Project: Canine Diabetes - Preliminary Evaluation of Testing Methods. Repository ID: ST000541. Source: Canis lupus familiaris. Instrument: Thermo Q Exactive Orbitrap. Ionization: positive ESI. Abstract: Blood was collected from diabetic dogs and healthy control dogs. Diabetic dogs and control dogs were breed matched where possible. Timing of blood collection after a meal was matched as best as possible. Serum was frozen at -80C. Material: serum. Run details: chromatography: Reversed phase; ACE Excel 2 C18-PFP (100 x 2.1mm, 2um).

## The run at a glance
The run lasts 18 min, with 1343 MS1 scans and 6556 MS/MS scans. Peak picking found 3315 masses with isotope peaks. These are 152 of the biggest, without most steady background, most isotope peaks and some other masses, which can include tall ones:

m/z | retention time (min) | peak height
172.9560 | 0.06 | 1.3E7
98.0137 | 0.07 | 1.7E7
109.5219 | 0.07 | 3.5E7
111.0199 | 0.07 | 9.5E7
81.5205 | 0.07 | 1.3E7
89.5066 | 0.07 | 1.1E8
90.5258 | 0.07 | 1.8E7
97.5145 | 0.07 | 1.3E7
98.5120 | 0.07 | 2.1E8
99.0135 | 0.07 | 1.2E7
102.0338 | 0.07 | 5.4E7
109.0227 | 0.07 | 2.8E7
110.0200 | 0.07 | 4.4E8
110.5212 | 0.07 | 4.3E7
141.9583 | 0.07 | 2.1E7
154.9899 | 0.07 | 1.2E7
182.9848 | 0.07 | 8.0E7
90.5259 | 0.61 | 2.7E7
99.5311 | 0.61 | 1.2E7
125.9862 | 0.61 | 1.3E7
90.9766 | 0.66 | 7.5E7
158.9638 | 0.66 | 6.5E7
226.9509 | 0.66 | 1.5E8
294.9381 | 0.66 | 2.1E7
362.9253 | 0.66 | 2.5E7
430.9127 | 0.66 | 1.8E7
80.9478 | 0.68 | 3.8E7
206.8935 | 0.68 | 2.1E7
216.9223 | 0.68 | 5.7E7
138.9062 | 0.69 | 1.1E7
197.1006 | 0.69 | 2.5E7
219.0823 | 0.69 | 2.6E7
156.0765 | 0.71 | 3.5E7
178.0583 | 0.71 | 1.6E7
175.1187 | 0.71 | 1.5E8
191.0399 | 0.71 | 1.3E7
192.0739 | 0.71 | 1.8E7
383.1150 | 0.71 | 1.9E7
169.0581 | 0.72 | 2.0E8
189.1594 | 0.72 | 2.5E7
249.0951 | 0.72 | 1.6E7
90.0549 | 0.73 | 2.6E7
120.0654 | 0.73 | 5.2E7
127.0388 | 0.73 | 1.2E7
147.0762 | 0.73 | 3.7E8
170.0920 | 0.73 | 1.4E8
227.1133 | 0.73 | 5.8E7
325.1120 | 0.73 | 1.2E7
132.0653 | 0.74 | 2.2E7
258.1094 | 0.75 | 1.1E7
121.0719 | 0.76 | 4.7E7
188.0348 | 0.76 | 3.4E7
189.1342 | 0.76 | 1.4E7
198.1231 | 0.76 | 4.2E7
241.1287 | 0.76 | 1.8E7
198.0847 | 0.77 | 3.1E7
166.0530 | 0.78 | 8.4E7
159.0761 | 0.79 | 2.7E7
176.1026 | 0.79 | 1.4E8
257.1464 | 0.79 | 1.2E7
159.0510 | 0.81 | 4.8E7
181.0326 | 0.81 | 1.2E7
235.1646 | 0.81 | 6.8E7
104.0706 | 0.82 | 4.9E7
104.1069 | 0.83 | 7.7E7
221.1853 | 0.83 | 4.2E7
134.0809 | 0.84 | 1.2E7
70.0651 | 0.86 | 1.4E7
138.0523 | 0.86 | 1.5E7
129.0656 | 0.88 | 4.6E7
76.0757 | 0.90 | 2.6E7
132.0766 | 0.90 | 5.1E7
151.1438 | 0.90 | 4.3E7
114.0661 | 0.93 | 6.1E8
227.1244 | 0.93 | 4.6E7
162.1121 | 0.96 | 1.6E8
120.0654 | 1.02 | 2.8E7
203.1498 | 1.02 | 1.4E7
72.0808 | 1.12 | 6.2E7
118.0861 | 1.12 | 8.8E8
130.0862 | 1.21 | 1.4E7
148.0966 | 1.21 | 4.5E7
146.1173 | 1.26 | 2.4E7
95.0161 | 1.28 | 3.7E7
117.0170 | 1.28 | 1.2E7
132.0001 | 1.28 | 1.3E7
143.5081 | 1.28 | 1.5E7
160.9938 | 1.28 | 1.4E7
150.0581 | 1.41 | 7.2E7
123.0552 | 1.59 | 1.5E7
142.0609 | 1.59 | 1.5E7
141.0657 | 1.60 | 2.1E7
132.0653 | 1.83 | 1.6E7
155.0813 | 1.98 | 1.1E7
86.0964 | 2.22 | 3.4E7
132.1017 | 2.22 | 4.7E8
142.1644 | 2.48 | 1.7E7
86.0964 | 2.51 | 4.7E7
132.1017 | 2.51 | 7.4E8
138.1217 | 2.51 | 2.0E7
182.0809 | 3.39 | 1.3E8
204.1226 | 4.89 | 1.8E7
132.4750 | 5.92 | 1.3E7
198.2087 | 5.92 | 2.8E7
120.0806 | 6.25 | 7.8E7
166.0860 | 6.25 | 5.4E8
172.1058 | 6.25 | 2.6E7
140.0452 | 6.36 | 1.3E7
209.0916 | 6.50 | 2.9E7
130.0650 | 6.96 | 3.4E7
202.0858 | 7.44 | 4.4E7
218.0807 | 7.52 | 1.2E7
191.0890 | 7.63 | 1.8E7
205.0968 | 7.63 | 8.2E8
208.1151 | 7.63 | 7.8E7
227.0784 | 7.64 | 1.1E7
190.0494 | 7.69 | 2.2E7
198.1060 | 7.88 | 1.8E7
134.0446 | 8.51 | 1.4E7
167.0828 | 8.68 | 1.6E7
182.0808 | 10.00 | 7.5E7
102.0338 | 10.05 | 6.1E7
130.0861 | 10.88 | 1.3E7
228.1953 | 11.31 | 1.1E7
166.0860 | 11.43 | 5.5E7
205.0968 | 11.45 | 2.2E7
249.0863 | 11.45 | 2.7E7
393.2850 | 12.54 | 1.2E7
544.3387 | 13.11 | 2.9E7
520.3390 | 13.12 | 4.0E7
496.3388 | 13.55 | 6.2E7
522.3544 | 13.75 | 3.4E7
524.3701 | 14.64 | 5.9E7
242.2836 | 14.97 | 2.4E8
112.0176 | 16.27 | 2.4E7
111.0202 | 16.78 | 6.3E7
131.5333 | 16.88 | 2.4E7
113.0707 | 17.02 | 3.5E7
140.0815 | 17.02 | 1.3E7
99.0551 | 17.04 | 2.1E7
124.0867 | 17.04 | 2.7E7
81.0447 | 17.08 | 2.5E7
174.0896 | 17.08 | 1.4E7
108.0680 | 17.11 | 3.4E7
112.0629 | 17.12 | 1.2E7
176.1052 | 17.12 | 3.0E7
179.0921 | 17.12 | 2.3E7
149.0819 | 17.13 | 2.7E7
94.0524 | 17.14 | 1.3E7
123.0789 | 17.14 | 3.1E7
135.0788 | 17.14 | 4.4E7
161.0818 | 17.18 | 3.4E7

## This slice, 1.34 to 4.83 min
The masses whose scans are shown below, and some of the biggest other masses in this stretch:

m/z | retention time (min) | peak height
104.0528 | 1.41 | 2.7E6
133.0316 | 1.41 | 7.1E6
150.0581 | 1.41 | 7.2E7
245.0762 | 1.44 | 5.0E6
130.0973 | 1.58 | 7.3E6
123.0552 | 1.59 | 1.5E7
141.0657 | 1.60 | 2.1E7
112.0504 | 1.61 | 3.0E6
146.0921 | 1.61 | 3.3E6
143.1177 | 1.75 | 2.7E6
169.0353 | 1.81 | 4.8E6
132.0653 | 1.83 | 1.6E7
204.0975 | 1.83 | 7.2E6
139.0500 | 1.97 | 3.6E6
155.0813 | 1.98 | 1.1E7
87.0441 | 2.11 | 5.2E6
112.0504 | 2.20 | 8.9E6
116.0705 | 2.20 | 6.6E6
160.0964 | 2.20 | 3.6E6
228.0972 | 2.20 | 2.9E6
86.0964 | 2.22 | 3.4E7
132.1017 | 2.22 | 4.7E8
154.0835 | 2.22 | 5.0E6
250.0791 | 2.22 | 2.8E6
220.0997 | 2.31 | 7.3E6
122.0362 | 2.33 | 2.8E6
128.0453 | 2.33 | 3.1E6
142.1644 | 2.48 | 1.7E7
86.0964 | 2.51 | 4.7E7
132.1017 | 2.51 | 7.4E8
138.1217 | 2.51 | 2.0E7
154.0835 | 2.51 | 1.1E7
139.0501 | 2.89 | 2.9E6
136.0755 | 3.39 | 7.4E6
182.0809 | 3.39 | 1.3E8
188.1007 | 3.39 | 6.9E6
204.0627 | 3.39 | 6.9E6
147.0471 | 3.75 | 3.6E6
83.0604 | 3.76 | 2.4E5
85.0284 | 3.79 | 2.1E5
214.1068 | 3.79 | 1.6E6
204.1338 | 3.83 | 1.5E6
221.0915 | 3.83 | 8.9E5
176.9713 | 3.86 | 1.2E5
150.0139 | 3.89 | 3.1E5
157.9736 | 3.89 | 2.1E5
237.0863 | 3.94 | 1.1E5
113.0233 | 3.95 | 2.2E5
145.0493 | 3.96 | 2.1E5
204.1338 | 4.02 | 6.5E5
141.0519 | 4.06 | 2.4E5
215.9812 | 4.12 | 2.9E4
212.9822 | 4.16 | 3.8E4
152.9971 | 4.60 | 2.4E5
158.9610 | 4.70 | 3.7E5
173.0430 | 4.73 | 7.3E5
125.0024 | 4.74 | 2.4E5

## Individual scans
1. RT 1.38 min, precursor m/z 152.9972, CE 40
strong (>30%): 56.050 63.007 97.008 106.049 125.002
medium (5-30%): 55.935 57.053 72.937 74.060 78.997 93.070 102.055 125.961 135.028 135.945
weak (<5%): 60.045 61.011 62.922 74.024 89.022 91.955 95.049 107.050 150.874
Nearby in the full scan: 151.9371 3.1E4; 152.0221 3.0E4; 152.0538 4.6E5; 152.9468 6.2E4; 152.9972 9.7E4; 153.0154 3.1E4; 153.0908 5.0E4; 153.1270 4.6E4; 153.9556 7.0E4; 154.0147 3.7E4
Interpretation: Losses from the precursor: CO to 125.002. The spectrum may be mixed.

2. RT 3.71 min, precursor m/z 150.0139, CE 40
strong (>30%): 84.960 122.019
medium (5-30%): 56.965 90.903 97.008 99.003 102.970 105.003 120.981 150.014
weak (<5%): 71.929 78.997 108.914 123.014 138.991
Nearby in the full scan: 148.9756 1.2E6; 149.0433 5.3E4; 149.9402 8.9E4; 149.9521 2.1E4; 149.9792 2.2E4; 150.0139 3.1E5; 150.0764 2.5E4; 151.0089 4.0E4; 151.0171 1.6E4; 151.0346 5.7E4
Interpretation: Reads as inorganic or metal-containing ion.

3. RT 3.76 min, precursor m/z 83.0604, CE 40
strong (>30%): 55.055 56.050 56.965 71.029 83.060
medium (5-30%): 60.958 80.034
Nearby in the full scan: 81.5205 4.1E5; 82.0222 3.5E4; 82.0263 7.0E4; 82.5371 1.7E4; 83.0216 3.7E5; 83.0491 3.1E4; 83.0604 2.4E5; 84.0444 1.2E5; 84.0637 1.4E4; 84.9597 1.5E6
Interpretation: Composition C4H7N2+; not identified further. This scan alone may not settle the call. The spectrum may be mixed.

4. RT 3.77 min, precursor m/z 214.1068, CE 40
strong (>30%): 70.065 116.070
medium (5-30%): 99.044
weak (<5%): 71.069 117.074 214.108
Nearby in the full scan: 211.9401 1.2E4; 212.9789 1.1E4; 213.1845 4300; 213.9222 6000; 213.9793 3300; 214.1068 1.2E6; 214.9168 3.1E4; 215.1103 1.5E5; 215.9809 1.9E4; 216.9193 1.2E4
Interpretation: Composition C10H16NO4+; not identified further. Class: Carboxylic acids and derivatives.
Peak assignments:
- 70.065 C4H8N+
- 99.044 C5H7O2+
- 116.070 C5H10NO2+
- 214.108 C10H16NO4+ precursor

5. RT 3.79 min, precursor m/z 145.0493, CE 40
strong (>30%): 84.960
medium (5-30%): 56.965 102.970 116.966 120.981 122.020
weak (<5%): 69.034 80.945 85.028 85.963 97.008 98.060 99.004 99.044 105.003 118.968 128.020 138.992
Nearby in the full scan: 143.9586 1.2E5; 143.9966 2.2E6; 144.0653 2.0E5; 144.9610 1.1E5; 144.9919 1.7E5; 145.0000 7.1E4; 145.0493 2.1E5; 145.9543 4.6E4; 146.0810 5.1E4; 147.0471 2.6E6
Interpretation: Ion formula probably C6H9O4+. Some main peaks are unassigned, so the spectrum may be mixed. The spectrum may be mixed.

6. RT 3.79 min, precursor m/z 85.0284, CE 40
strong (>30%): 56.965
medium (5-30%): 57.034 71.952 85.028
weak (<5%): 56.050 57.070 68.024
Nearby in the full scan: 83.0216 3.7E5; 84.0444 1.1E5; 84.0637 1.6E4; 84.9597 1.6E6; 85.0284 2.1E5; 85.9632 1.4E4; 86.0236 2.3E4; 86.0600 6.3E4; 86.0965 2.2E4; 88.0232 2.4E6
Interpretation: Ion formula probably C4H5O2+. This spectrum alone may not be enough to confirm it. Some main peaks are unassigned, so the spectrum may be mixed. The spectrum may be mixed.

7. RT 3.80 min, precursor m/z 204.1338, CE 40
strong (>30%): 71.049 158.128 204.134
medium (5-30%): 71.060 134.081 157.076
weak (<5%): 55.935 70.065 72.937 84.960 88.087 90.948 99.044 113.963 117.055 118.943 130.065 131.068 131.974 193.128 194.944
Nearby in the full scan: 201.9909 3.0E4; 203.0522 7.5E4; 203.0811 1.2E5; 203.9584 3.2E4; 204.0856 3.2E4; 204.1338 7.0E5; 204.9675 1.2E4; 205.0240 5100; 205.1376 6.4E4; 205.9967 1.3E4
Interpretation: Likely formula C8H17N3O3 ([M+H]+, ion C8H18N3O3+). Class: Carboxylic acids and derivatives.
Peak assignments:
- 70.065 C4H8N+
- 71.049 C4H7O+
- 71.060 C3H7N2+
- 88.087 C3H10N3+
- 99.044 C5H7O2+
- 134.081 C5H12NO3+
- 158.128 C7H16N3O+
- 204.134 C8H18N3O3+ precursor

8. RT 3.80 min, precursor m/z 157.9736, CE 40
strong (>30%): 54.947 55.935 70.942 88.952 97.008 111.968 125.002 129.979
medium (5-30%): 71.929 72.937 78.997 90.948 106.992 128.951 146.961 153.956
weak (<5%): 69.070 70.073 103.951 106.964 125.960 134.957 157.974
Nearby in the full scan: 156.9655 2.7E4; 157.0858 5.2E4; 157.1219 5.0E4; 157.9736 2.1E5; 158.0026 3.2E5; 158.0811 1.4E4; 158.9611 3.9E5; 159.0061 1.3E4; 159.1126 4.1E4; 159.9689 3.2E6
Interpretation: Reads as inorganic or metal-containing ion. The spectrum may be mixed.

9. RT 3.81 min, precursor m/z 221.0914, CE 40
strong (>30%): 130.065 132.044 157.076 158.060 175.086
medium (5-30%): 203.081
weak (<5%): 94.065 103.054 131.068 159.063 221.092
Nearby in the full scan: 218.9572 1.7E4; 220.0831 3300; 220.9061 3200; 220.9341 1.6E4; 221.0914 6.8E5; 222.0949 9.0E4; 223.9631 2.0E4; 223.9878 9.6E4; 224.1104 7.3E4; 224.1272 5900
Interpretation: Likely formula C11H12N2O3 ([M+H]+, ion C11H13N2O3+). Class: Indoles and derivatives.
Peak assignments:
- 130.065 C9H8N+
- 132.044 C8H6NO+
- 157.076 C10H9N2+
- 158.060 C10H8NO+
- 175.086 C10H11N2O+
- 203.081 C11H11N2O2+
- 221.092 C11H13N2O3+ precursor
Ranked candidates for C11H12N2O3 [M+H]+:
- Oxindolylalanine, NC(CC1C(=O)Nc2ccccc21)C(=O)O: 39%
- 2-amino-3-(3-hydroxyindol-3-yl)propanoic acid, NC(CC1(O)C=Nc2ccccc21)C(=O)O: 5%
- 2-(3-amino-2-oxo-3,4-dihydro-1H-quinolin-4-yl)acetic acid, NC1C(=O)Nc2ccccc2C1CC(=O)O: 4%
- NC1CC2(O)C(O)c3ccccc3N2C1=O (in silico): 3%
- none of these: 49%

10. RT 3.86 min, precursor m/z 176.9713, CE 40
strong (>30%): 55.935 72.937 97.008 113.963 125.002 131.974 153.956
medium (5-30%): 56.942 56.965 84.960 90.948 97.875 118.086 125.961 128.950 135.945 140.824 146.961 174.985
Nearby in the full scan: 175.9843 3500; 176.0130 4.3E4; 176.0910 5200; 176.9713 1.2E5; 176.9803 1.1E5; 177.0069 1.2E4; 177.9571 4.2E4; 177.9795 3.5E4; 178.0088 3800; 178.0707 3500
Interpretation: Reads as inorganic or metal-containing ion.

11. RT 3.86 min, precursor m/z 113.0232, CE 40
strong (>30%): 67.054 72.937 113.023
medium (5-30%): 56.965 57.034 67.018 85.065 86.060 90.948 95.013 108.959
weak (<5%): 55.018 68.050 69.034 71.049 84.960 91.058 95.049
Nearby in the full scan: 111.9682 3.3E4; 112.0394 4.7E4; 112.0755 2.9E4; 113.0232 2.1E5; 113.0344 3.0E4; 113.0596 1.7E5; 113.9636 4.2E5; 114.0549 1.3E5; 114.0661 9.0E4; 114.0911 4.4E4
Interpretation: Ion formula probably C5H5O3+. This spectrum alone may not be enough to confirm it. Some main peaks are unassigned, so the spectrum may be mixed. The spectrum may be mixed.

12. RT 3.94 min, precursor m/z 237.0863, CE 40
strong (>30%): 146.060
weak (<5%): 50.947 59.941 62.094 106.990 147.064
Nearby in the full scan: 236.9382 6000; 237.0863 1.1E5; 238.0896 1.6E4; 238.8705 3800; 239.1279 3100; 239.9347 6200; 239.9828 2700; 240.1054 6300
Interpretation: Ion formula probably C11H13N2O4+.
Peak assignments:
- 146.060 C9H8NO+

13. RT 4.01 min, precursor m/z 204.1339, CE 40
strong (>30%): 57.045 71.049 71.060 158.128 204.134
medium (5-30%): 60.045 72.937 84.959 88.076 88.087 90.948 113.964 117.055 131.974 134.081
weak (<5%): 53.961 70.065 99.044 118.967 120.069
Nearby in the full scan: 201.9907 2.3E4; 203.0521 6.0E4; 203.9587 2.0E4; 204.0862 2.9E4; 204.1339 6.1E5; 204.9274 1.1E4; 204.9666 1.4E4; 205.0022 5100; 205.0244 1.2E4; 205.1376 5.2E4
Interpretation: Likely formula C8H17N3O3 ([M+H]+, ion C8H18N3O3+). Class: Carboxylic acids and derivatives.
Peak assignments:
- 57.045 C2H5N2+
- 60.045 C2H6NO+
- 70.065 C4H8N+
- 71.049 C4H7O+
- 71.060 C3H7N2+
- 88.076 C4H10NO+
- 88.087 C3H10N3+
- 99.044 C5H7O2+
- 117.055 C5H9O3+
- 134.081 C5H12NO3+
- 158.128 C7H16N3O+
- 204.134 C8H18N3O3+ precursor

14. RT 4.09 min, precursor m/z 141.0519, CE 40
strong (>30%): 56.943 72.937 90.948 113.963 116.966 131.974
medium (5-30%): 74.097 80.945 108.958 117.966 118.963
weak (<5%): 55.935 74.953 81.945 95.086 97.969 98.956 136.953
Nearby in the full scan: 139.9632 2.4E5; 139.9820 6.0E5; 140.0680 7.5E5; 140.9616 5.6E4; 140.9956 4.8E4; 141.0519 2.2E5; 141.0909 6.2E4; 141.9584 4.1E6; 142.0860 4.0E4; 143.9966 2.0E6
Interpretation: Reads as inorganic or metal-containing ion. The spectrum may be mixed.

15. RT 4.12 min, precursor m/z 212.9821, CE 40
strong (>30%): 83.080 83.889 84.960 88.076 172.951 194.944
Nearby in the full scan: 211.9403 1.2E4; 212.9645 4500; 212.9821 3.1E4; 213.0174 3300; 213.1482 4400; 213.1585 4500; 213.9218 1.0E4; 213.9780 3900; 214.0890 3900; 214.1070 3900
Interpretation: Reads as inorganic or metal-containing ion.

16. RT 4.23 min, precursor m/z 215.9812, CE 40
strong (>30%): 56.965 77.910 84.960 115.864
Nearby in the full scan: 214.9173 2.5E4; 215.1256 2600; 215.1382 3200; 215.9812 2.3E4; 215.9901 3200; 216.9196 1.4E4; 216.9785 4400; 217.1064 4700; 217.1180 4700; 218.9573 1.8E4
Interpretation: Reads as inorganic or metal-containing ion.

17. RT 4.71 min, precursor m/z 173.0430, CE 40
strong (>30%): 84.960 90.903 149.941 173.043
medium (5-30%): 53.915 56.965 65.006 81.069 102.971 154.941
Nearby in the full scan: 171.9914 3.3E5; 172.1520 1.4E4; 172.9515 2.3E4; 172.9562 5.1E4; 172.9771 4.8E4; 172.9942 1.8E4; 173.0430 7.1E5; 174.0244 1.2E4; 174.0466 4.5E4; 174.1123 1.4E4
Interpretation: Composition C6H6N4NaO+; not identified further. Another ion of the same compound would help confirm this. Some main peaks are unassigned, so the spectrum may be mixed.

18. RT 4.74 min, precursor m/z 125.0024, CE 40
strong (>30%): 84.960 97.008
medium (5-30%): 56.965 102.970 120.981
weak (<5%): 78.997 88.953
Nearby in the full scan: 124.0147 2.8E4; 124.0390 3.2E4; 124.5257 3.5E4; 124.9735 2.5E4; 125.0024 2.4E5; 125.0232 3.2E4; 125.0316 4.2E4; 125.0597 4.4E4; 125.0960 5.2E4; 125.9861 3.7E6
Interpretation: Reads as inorganic or metal-containing ion. The spectrum may be mixed.

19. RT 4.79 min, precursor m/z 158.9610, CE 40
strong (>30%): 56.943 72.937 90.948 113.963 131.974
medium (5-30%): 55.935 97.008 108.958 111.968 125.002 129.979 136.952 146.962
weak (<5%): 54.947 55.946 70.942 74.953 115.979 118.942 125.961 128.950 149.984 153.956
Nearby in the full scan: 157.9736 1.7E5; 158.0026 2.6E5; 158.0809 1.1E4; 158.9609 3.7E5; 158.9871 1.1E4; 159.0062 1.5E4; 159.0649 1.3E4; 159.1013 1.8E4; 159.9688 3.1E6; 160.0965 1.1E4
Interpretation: Reads as inorganic or metal-containing ion.

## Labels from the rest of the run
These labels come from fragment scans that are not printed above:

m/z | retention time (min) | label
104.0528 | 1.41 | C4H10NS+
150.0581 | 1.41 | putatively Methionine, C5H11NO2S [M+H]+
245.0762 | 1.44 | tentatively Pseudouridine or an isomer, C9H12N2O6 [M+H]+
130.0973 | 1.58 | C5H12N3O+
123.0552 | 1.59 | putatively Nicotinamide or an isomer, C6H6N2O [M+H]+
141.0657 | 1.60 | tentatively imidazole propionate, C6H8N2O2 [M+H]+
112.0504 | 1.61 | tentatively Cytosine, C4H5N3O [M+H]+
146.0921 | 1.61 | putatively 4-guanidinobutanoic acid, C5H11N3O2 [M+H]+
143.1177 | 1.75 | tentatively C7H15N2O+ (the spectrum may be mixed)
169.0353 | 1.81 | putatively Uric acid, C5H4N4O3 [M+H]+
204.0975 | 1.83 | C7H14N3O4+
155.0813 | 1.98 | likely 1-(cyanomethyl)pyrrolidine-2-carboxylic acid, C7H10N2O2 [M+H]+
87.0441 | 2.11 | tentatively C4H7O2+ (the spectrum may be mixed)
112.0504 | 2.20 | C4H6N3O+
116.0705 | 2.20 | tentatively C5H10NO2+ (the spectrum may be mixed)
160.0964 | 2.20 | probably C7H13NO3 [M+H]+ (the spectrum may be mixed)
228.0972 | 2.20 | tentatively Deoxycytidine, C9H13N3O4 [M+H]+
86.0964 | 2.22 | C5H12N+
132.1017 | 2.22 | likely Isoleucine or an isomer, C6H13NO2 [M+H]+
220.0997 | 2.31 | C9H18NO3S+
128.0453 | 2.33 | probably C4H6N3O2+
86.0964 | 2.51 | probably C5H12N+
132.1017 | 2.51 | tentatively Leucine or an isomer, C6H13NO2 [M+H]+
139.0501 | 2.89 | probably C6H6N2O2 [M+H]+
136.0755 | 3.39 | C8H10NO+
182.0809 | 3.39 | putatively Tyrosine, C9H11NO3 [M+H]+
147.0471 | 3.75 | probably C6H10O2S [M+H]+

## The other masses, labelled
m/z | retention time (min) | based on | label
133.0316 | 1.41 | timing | probably [M+H-NH3]+ of the molecule that gives 150.0581 (putatively Methionine)
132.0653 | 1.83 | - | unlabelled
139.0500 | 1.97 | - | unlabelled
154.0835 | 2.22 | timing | probably [M+Na]+ of the molecule that gives 132.1017 (likely Isoleucine or an isomer)
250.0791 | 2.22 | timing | probably [M+Na]+ of the molecule that gives 228.0972 (tentatively Deoxycytidine)
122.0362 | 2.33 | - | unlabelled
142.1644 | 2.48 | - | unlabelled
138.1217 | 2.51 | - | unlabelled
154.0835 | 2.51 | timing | probably [M+Na]+ of the molecule that gives 132.1017 (tentatively Leucine or an isomer)
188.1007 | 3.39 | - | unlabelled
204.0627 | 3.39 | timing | probably [M+Na]+ of the molecule that gives 182.0809 (putatively Tyrosine)
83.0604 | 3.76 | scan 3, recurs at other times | probably C4H7N2+ (the spectrum may be mixed) (perhaps background, or a peak's tail)
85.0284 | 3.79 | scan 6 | tentatively C4H5O2+ (the spectrum may be mixed)
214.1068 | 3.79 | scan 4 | C10H16NO4+
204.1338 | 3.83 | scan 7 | probably C8H17N3O3 [M+H]+
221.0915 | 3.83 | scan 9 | probably C11H12N2O3 [M+H]+
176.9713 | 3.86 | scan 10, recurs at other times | probably an inorganic or metal-containing ion (perhaps background, or a peak's tail)
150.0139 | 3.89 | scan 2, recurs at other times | probably an inorganic or metal-containing ion (perhaps background, or a peak's tail)
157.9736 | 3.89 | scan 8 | probably an inorganic or metal-containing ion
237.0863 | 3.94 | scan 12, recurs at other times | tentatively C11H13N2O4+ (perhaps background, or a peak's tail)
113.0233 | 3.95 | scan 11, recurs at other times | tentatively C5H5O3+ (the spectrum may be mixed) (perhaps background, or a peak's tail)
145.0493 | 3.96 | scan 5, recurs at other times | tentatively C6H9O4+ (the spectrum may be mixed) (perhaps background, or a peak's tail)
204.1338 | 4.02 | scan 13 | probably C8H17N3O3 [M+H]+
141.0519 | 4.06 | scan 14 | probably an inorganic or metal-containing ion
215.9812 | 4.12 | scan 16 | probably an inorganic or metal-containing ion
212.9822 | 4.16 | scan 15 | probably an inorganic or metal-containing ion
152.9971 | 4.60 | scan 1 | unlabelled
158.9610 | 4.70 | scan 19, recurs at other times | probably an inorganic or metal-containing ion (perhaps background, or a peak's tail)
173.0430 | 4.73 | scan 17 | probably C6H6N4NaO+ (the spectrum may be mixed)
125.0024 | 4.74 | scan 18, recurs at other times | probably an inorganic or metal-containing ion (perhaps background, or a peak's tail)

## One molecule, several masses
- At 1.41 min, 2 masses probably come from one molecule, putatively Methionine (C5H11NO2S): 150.0581 [M+H]+ and 133.0316 [M+H-NH3]+.
- At 2.20 min, 2 masses probably come from one molecule, tentatively Deoxycytidine (C9H13N3O4): 228.0972 [M+H]+ and 250.0791 [M+Na]+.
- At 2.22 min, 2 masses probably come from one molecule, likely Isoleucine or an isomer (C6H13NO2): 132.1017 [M+H]+ and 154.0835 [M+Na]+.
- At 2.51 min, 2 masses probably come from one molecule, tentatively Leucine or an isomer (C6H13NO2): 132.1017 [M+H]+ and 154.0835 [M+Na]+.
- At 3.39 min, 2 masses probably come from one molecule, putatively Tyrosine (C9H11NO3): 182.0809 [M+H]+ and 204.0627 [M+Na]+.